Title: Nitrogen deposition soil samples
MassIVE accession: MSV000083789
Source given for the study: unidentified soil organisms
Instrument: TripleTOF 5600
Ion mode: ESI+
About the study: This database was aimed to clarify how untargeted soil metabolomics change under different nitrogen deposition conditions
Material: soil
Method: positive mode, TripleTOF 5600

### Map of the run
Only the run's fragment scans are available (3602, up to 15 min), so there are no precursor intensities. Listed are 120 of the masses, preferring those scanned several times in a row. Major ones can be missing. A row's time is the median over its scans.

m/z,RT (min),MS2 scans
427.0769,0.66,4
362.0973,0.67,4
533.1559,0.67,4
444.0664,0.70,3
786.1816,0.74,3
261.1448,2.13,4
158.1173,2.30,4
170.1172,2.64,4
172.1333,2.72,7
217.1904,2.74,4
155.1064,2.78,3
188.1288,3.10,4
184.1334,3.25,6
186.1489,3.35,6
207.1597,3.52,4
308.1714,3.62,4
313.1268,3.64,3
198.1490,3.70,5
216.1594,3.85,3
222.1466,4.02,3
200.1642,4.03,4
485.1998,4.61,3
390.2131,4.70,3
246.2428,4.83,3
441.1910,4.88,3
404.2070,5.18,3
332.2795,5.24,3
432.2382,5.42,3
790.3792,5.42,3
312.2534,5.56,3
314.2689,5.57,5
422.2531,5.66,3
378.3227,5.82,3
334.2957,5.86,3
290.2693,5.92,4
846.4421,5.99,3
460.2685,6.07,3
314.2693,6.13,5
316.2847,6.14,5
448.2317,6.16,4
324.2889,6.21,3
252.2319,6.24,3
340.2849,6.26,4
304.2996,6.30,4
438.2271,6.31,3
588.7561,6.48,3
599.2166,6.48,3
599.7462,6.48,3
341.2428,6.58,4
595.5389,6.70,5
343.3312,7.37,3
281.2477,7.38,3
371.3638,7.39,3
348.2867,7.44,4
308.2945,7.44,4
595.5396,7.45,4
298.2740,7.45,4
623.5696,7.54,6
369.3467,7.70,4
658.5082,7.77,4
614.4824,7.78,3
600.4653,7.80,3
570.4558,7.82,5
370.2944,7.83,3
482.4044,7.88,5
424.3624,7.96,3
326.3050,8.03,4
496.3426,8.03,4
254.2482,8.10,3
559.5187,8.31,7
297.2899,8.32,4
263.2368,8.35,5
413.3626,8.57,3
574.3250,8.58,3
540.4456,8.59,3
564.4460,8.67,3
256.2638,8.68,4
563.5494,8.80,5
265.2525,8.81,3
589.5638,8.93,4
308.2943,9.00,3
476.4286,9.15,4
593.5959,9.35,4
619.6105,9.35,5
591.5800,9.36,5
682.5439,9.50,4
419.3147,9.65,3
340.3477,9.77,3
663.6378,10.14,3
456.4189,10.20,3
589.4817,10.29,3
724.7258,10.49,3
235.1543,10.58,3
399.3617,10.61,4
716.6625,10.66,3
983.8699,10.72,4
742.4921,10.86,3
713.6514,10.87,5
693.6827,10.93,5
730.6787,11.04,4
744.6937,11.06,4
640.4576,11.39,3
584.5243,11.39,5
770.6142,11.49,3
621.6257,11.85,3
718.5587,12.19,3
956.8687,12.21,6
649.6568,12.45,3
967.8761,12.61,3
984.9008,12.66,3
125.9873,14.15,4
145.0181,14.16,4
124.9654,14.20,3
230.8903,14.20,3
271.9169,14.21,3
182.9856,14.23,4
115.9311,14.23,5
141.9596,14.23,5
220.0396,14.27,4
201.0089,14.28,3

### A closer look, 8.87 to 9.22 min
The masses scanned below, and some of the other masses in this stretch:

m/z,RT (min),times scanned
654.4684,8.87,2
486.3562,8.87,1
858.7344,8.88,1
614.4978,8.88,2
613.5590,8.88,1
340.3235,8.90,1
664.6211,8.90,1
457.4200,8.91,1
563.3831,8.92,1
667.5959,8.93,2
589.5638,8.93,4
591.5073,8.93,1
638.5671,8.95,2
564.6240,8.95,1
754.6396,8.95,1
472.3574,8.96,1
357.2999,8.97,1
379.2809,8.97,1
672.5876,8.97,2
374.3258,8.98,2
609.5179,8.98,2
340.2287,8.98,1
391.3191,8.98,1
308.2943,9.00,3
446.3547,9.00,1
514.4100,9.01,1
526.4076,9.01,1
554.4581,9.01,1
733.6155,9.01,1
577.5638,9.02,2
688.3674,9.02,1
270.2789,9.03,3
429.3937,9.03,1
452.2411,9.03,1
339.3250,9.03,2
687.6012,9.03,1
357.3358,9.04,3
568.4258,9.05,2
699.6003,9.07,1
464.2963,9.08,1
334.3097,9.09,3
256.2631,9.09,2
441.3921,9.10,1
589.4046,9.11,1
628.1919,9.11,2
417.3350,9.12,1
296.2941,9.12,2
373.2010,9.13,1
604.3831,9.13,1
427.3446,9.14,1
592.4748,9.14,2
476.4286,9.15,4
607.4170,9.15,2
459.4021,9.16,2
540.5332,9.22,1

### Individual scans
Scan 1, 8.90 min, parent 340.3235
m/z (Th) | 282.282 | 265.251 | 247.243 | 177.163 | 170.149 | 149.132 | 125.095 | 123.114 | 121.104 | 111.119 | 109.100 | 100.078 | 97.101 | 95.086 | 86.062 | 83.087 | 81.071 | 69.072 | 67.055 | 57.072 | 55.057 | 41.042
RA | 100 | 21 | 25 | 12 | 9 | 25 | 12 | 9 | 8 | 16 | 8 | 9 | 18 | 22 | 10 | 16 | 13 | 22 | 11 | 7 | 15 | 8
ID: Small ions: 97.101 C7H13+, 95.086 C7H11+, 83.087 C6H11+, 81.071 C6H9+, 67.055 C5H7+.

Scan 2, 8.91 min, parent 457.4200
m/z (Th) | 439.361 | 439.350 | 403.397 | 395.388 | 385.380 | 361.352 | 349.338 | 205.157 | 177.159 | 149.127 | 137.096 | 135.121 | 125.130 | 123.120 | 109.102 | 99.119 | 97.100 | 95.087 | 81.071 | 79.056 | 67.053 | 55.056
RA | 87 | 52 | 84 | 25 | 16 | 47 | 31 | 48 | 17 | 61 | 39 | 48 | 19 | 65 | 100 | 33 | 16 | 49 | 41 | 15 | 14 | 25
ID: Small ions: 109.102 C8H13+, 97.100 C7H13+, 81.071 C6H9+.

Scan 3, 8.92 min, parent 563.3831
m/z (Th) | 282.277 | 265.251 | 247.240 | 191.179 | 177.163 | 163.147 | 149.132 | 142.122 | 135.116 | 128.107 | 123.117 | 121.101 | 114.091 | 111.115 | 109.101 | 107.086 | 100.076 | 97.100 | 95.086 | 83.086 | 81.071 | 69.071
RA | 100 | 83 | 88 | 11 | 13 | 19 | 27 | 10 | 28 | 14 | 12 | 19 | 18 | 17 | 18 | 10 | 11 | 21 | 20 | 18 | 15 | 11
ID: Small ions: 97.100 C7H13+, 95.086 C7H11+, 83.086 C6H11+, 81.071 C6H9+, 69.071 C5H9+.

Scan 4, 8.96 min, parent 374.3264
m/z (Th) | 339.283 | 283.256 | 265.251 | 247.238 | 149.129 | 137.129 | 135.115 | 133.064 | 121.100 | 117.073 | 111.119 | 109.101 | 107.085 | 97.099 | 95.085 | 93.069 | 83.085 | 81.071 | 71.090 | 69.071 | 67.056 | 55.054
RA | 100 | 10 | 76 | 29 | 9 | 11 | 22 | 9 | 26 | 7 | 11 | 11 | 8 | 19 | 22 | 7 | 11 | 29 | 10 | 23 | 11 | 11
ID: Ion formula C21H44NO4+; adduct and structure open. Much of the strong signal is not assigned to this ion.

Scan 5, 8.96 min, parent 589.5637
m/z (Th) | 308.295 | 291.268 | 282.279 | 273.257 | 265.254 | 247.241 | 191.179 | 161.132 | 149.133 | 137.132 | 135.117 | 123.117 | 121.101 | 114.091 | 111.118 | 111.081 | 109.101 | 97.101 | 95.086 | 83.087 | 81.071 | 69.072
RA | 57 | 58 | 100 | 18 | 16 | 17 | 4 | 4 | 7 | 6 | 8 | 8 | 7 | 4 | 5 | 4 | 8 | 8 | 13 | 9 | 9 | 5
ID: Likely formula C38H72N2O2 ([M+H]+, ion C38H73N2O2+).
Peaks: 81.071 C6H9+; 83.087 C6H11+; 95.086 C7H11+; 97.101 C7H13+; 109.101 C8H13+; 111.081 C7H11O+; 111.118 C8H15+; 114.091 C6H12NO+; 121.101 C9H13+; 123.117 C9H15+; 135.117 C10H15+; 137.132 C10H17+; 149.133 C11H17+; 191.179 C14H23+; 247.241 C18H31+; 265.254 C18H33O+; 273.257 C20H33+; 282.279 C18H36NO+; 291.268 C20H35O+; 308.295 C20H38NO+

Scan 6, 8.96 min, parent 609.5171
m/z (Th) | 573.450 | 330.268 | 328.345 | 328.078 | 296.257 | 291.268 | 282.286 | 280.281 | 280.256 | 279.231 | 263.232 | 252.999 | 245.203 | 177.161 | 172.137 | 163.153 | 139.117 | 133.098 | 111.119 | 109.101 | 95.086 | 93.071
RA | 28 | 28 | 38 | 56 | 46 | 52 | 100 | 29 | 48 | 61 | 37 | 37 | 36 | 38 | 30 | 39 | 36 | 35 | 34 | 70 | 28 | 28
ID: Small ions: 95.086 C7H11+, 93.071 C7H9+.

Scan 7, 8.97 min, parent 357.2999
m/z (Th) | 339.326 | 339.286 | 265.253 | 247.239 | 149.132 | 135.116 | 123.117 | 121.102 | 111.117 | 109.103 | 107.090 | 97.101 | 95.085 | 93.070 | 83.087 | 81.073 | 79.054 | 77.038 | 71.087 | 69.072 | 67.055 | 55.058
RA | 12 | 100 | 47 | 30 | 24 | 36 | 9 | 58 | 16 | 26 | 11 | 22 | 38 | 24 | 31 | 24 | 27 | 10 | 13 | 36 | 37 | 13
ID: Lipid MG 18:1 (C21H40O4, [M+H]+), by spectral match. The chain is known only by its carbons and double bonds. Compound class: monoacylglycerol.
Peaks: 67.055 C5H7+; 71.087 C5H11+; 79.054 C6H7+; 83.087 C6H11+; 93.070 C7H9+; 95.085 C7H11+; 97.101 C7H13+; 109.103 C8H13+; 111.117 C8H15+; 121.102 C9H13+; 123.117 C9H15+; 135.116 C10H15+; 149.132 C11H17+; 265.253 C18H33O+ loss of C3H8O3; 339.286 C21H39O3+ loss of H2O

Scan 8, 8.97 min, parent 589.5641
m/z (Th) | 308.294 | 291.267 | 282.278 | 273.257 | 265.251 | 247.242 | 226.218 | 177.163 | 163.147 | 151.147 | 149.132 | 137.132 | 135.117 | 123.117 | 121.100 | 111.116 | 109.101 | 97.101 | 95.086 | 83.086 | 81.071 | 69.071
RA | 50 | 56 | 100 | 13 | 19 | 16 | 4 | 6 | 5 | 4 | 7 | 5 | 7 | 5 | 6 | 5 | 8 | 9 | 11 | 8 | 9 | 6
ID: Tentative composition C38H73N2O2+.
Peaks: 69.071 C5H9+; 81.071 C6H9+; 83.086 C6H11+; 95.086 C7H11+; 97.101 C7H13+; 109.101 C8H13+; 111.116 C8H15+; 121.100 C9H13+; 123.117 C9H15+; 135.117 C10H15+; 137.132 C10H17+; 149.132 C11H17+; 151.147 C11H19+; 163.147 C12H19+; 177.163 C13H21+; 226.218 C14H28NO+; 247.242 C18H31+; 265.251 C18H33O+; 273.257 C20H33+; 282.278 C18H36NO+; 291.267 C20H35O+; 308.294 C20H38NO+

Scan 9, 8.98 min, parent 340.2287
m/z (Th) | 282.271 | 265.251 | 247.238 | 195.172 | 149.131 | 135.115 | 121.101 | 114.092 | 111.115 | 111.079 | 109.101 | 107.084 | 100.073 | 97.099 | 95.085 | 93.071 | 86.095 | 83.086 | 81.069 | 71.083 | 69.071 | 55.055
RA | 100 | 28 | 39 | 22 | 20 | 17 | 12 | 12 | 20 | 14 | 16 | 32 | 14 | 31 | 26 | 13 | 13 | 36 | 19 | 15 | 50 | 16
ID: Small ions: 93.071 C7H9+, 86.095 C5H12N+, 83.086 C6H11+, 69.071 C5H9+, 55.055 C4H7+.

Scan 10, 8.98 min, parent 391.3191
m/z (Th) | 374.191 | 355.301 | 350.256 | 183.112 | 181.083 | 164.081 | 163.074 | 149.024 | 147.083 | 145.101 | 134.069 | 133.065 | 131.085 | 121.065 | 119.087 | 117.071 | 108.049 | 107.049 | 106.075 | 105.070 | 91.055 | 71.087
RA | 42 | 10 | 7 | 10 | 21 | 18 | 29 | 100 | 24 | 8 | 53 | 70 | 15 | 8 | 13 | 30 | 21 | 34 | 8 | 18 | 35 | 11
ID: Small ions: 145.101 C11H13+, 105.070 C8H9+, 91.055 C7H7+, 71.087 C5H11+. Often a marker: 91.055 (benzyl or tropylium); isomers are possible.

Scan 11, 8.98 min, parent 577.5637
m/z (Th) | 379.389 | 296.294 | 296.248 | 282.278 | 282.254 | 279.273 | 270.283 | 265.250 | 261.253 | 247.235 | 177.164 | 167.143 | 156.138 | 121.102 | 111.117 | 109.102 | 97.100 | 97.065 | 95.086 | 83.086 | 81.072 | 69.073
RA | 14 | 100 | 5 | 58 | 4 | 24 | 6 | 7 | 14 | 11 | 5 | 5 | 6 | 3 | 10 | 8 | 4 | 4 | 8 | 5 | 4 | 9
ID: Tentative composition C37H73N2O2+.
Peaks: 83.086 C6H11+; 95.086 C7H11+; 97.065 C6H9O+; 97.100 C7H13+; 109.102 C8H13+; 111.117 C8H15+; 156.138 C9H18NO+; 167.143 C11H19O+; 177.164 C13H21+; 261.253 C14H33N2O2+; 282.278 C18H36NO+; 296.294 C19H38NO+

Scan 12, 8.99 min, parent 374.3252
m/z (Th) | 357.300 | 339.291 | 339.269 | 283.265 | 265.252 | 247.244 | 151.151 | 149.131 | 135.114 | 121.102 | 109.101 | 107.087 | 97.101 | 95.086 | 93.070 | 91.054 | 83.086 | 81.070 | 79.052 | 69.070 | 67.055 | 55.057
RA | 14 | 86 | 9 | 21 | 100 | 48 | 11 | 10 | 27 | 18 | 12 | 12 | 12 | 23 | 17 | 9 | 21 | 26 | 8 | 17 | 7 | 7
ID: Elutes with scan 7, and the two masses fit one molecule, C21H40O4, as [M+H]+ there and [M+NH4]+ here. [M+NH4]+ of C21H40O4. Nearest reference: MG 18:1; the fit is partial. Double-bond position and branching are not determined. (monoacylglycerol).
Peaks: 81.070 C6H9+; 83.086 C6H11+; 91.054 C7H7+; 93.070 C7H9+; 95.086 C7H11+; 97.101 C7H13+; 107.087 C8H11+; 109.101 C8H13+; 121.102 C9H13+; 149.131 C11H17+; 247.244 C18H31+; 265.252 C18H33O+; 339.291 C21H39O3+ loss of H2O + NH3

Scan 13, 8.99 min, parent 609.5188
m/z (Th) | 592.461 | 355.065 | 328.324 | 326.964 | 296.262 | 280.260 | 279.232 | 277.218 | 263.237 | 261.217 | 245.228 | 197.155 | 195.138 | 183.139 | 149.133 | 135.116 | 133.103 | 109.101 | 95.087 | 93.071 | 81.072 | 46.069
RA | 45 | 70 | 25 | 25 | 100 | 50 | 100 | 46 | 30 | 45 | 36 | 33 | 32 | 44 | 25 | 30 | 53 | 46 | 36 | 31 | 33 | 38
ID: Small ions: 149.133 C11H17+, 109.101 C8H13+, 95.087 C7H11+, 93.071 C7H9+.

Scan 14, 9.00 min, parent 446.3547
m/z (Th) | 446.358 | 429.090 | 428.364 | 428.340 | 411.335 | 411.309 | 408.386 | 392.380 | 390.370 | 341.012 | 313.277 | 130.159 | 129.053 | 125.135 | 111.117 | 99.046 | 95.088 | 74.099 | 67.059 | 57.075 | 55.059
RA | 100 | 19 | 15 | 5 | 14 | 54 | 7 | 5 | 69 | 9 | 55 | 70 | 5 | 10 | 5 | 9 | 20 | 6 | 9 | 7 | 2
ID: Small ions: 130.159 C8H20N+, 111.117 C8H15+, 99.046 C5H7O2+.

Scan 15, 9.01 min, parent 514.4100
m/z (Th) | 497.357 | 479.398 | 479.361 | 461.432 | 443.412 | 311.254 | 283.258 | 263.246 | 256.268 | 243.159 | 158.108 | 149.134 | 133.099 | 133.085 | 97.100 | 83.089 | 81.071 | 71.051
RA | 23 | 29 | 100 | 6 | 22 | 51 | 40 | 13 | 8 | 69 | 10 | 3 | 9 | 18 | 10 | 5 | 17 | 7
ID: Tentative composition C29H56NO6+. Another ion of the same compound would help confirm this.

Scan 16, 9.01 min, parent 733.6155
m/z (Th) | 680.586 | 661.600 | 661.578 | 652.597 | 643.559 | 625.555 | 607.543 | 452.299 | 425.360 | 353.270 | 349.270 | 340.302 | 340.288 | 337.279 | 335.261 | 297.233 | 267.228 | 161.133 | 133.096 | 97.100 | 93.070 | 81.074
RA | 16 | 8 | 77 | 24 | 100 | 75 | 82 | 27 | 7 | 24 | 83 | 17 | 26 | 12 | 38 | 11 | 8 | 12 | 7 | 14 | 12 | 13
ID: Small ions: 161.133 C12H17+, 133.096 C5H13N2O2+, 97.100 C7H13+, 93.070 C7H9+.

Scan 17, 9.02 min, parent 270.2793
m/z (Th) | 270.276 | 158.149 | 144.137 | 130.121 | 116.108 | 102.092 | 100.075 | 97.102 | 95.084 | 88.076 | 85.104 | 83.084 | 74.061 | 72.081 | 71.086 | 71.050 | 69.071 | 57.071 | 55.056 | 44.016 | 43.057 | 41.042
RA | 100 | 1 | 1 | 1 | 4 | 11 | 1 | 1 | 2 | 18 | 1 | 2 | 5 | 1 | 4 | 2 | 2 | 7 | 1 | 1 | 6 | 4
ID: Ranked ion formulas (unconfirmed): C17H36NO+ 0.76. Top candidate: [M+H]+ of C17H35NO. Assuming C17H36NO+: fragments: 116.108 C6H14NO+, 102.092 C5H12NO+, 100.075 C5H10NO+, 97.102 C7H13+, 95.084 C7H11+, 88.076 C4H10NO+, 83.084 C6H11+, 74.061 C3H8NO+, 72.081 C4H10N+, 71.086 C5H11+, 71.050 C4H7O+, 69.071 C5H9+, 57.071 C4H9+.

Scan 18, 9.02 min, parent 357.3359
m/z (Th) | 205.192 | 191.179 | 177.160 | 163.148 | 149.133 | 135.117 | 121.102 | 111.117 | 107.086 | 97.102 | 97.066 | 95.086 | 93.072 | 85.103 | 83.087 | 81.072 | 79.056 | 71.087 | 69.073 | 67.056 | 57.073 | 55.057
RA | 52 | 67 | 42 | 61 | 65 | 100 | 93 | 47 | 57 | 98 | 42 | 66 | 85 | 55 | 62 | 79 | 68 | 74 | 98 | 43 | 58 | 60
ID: Likely formula C22H44O3 ([M+H]+, ion C22H45O3+). Likely class: Fatty Acyls. A better scan would help confirm this.
Candidates for C22H44O3 [M+H]+, with the chance of each: 22-hydroxydocosanoate, O=C(O)CCCCCCCCCCCCCCCCCCCCCO: 0.25; 9-hydroxydocosanoic acid, CCCCCCCCCCCCCC(O)CCCCCCCC(=O)O: 0.03; other: 0.72
Peaks: 67.056 C5H7+; 83.087 C6H11+; 85.103 C6H13+; 95.086 C7H11+; 97.066 C6H9O+; 97.102 C7H13+; 107.086 C8H11+; 111.117 C8H15+; 121.102 C9H13+; 135.117 C10H15+; 149.133 C11H17+; 163.148 C12H19+; 191.179 C14H23+

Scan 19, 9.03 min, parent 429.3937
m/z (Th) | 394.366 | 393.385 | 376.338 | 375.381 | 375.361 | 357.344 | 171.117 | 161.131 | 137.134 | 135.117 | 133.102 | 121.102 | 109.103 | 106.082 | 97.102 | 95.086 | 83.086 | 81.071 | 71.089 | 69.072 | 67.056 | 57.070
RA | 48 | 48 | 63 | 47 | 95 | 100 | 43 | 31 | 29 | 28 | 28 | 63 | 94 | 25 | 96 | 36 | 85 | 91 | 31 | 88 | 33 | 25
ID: Tentative composition C26H53O4+.

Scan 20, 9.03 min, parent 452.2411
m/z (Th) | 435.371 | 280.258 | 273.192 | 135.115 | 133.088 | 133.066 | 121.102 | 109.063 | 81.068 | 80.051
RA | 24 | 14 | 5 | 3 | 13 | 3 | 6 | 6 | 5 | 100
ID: Small ions: 121.102 C9H13+, 80.051 C5H6N+.

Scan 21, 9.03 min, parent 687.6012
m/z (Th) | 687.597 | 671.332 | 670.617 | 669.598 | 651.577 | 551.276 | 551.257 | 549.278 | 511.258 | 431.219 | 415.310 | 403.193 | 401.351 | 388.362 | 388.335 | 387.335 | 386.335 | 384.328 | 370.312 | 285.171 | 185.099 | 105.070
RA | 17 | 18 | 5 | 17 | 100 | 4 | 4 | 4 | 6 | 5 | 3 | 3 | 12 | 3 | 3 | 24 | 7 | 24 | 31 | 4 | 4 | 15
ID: Mass differences fit 2 H2O to 651.577. Small ions: 105.070 C8H9+. Ranked ion formulas (unconfirmed): C43H79N2O4+ 0.10.

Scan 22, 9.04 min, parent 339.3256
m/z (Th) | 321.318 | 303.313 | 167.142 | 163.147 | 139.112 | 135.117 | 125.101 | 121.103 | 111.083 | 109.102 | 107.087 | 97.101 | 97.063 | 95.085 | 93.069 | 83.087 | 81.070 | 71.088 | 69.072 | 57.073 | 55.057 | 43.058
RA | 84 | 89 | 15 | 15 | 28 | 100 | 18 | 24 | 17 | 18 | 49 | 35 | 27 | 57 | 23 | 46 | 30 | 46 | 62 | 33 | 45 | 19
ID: Elutes with scan 18, and the two masses fit one molecule, C22H44O3, as [M+H]+ there and [M+H-H2O]+ here. That would make the ion C22H43O2+.
Peaks: 81.070 C6H9+; 83.087 C6H11+; 93.069 C7H9+; 95.085 C7H11+; 97.101 C7H13+; 107.087 C8H11+; 109.102 C8H13+; 135.117 C10H15+; 139.112 C9H15O+; 163.147 C12H19+; 167.142 C11H19O+; 321.318 C22H41O+ loss of H2O

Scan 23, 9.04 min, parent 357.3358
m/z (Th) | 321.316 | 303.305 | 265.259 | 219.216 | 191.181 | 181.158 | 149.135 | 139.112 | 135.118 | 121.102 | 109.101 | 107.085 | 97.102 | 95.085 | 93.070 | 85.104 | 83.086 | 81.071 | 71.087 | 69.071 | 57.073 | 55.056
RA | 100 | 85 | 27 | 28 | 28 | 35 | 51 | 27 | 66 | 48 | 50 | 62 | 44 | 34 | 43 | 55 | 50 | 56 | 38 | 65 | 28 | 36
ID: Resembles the [M+H]+ spectrum of 16-hydroxypalmitic acid (O=C(O)CCCCCCCCCCCCCCCO, m/z 273.2424); the precursor differs by +C6H12. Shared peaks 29, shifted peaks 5. So [M+H]+ of C22H44O3. Likely change: C6H12 more (longer chain). Treat the relationship as a lead only.
Peaks: 69.071 C5H9+; 71.087 C5H11+; 81.071 C6H9+; 83.086 C6H11+; 93.070 C7H9+; 95.085 C7H11+; 97.102 C7H13+; 107.085 C8H11+; 109.101 C8H13+; 121.102 C9H13+; 135.118 C10H15+; 139.112 C9H15O+; 181.158 C12H21O+; 191.181 C14H23+; 303.305 C22H39+ loss of 3 H2O; 321.316 C22H41O+ loss of 2 H2O

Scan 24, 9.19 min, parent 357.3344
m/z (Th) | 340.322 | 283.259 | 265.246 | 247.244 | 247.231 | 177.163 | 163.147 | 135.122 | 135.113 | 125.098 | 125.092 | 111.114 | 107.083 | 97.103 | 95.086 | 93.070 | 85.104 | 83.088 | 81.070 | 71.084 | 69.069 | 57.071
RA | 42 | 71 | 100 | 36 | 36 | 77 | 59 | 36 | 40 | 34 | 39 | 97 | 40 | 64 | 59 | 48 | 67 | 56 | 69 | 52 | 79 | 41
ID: Tentative composition C22H45O3+. A better scan would help confirm this.

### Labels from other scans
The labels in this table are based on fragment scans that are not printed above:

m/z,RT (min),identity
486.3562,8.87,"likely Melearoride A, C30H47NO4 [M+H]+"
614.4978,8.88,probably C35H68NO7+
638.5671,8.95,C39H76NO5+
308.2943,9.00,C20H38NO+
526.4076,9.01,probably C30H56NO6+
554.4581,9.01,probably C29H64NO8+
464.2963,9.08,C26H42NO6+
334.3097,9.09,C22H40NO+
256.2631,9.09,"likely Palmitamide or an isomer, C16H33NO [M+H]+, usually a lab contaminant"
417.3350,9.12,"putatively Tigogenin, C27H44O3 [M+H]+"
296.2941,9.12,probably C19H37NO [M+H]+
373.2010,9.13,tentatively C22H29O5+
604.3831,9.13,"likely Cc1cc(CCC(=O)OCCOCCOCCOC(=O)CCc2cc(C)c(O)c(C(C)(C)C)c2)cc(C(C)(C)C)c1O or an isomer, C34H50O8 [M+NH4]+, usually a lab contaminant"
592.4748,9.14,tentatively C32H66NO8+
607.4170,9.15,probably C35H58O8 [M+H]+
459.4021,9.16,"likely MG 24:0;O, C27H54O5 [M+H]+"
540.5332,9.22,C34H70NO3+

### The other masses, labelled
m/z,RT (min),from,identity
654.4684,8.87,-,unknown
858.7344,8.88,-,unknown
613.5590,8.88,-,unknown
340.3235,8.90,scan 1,unknown
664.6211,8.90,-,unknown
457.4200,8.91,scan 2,unknown
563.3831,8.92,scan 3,unknown
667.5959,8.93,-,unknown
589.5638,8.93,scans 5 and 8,probably C38H72N2O2 [M+H]+
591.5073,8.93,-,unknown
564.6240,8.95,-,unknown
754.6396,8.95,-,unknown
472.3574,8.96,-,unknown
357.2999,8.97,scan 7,"putatively MG 18:1, C21H40O4 [M+H]+"
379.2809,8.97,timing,probably [M+Na]+ of the molecule that gives 357.2999 (putatively MG 18:1)
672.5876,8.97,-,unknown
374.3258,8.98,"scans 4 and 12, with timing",probably [M+NH4]+ of the molecule that gives 357.2999 (putatively MG 18:1)
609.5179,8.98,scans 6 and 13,unknown
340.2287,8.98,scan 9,unknown
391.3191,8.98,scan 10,unknown
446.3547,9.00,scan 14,unknown
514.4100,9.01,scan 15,tentatively C29H56NO6+
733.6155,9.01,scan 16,unknown
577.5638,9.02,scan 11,tentatively C37H73N2O2+
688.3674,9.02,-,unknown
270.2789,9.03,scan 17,unknown
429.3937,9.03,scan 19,tentatively C26H53O4+
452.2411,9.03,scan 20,unknown
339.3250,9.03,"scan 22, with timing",probably [M+H-H2O]+ of the molecule that gives 357.3358 (C22H44O3)
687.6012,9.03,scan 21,unknown
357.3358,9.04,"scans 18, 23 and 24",probably C22H44O3 [M+H]+
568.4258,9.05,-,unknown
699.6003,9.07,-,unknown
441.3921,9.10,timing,probably [M+H-H2O]+ of the molecule that gives 459.4021 (likely MG 24:0;O)
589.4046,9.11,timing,probably [M+H-H2O]+ of the molecule that gives 607.4170 (C35H58O8)
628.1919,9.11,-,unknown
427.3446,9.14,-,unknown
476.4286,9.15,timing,probably [M+NH4]+ of the molecule that gives 459.4021 (likely MG 24:0;O)

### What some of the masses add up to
- At 8.97 min, 3 masses probably come from one molecule, putatively MG 18:1 (C21H40O4): 357.2999 [M+H]+, 379.2809 [M+Na]+ and 374.3258 [M+NH4]+.
- At 9.04 min, 2 masses probably come from one molecule, C22H44O3: 357.3358 [M+H]+ and 339.3250 [M+H-H2O]+.
- At 9.15 min, 2 masses probably come from one molecule, C35H58O8: 607.4170 [M+H]+ and 589.4046 [M+H-H2O]+.
- At 9.16 min, 3 masses probably come from one molecule, likely MG 24:0;O (C27H54O5): 459.4021 [M+H]+, 476.4286 [M+NH4]+ and 441.3921 [M+H-H2O]+.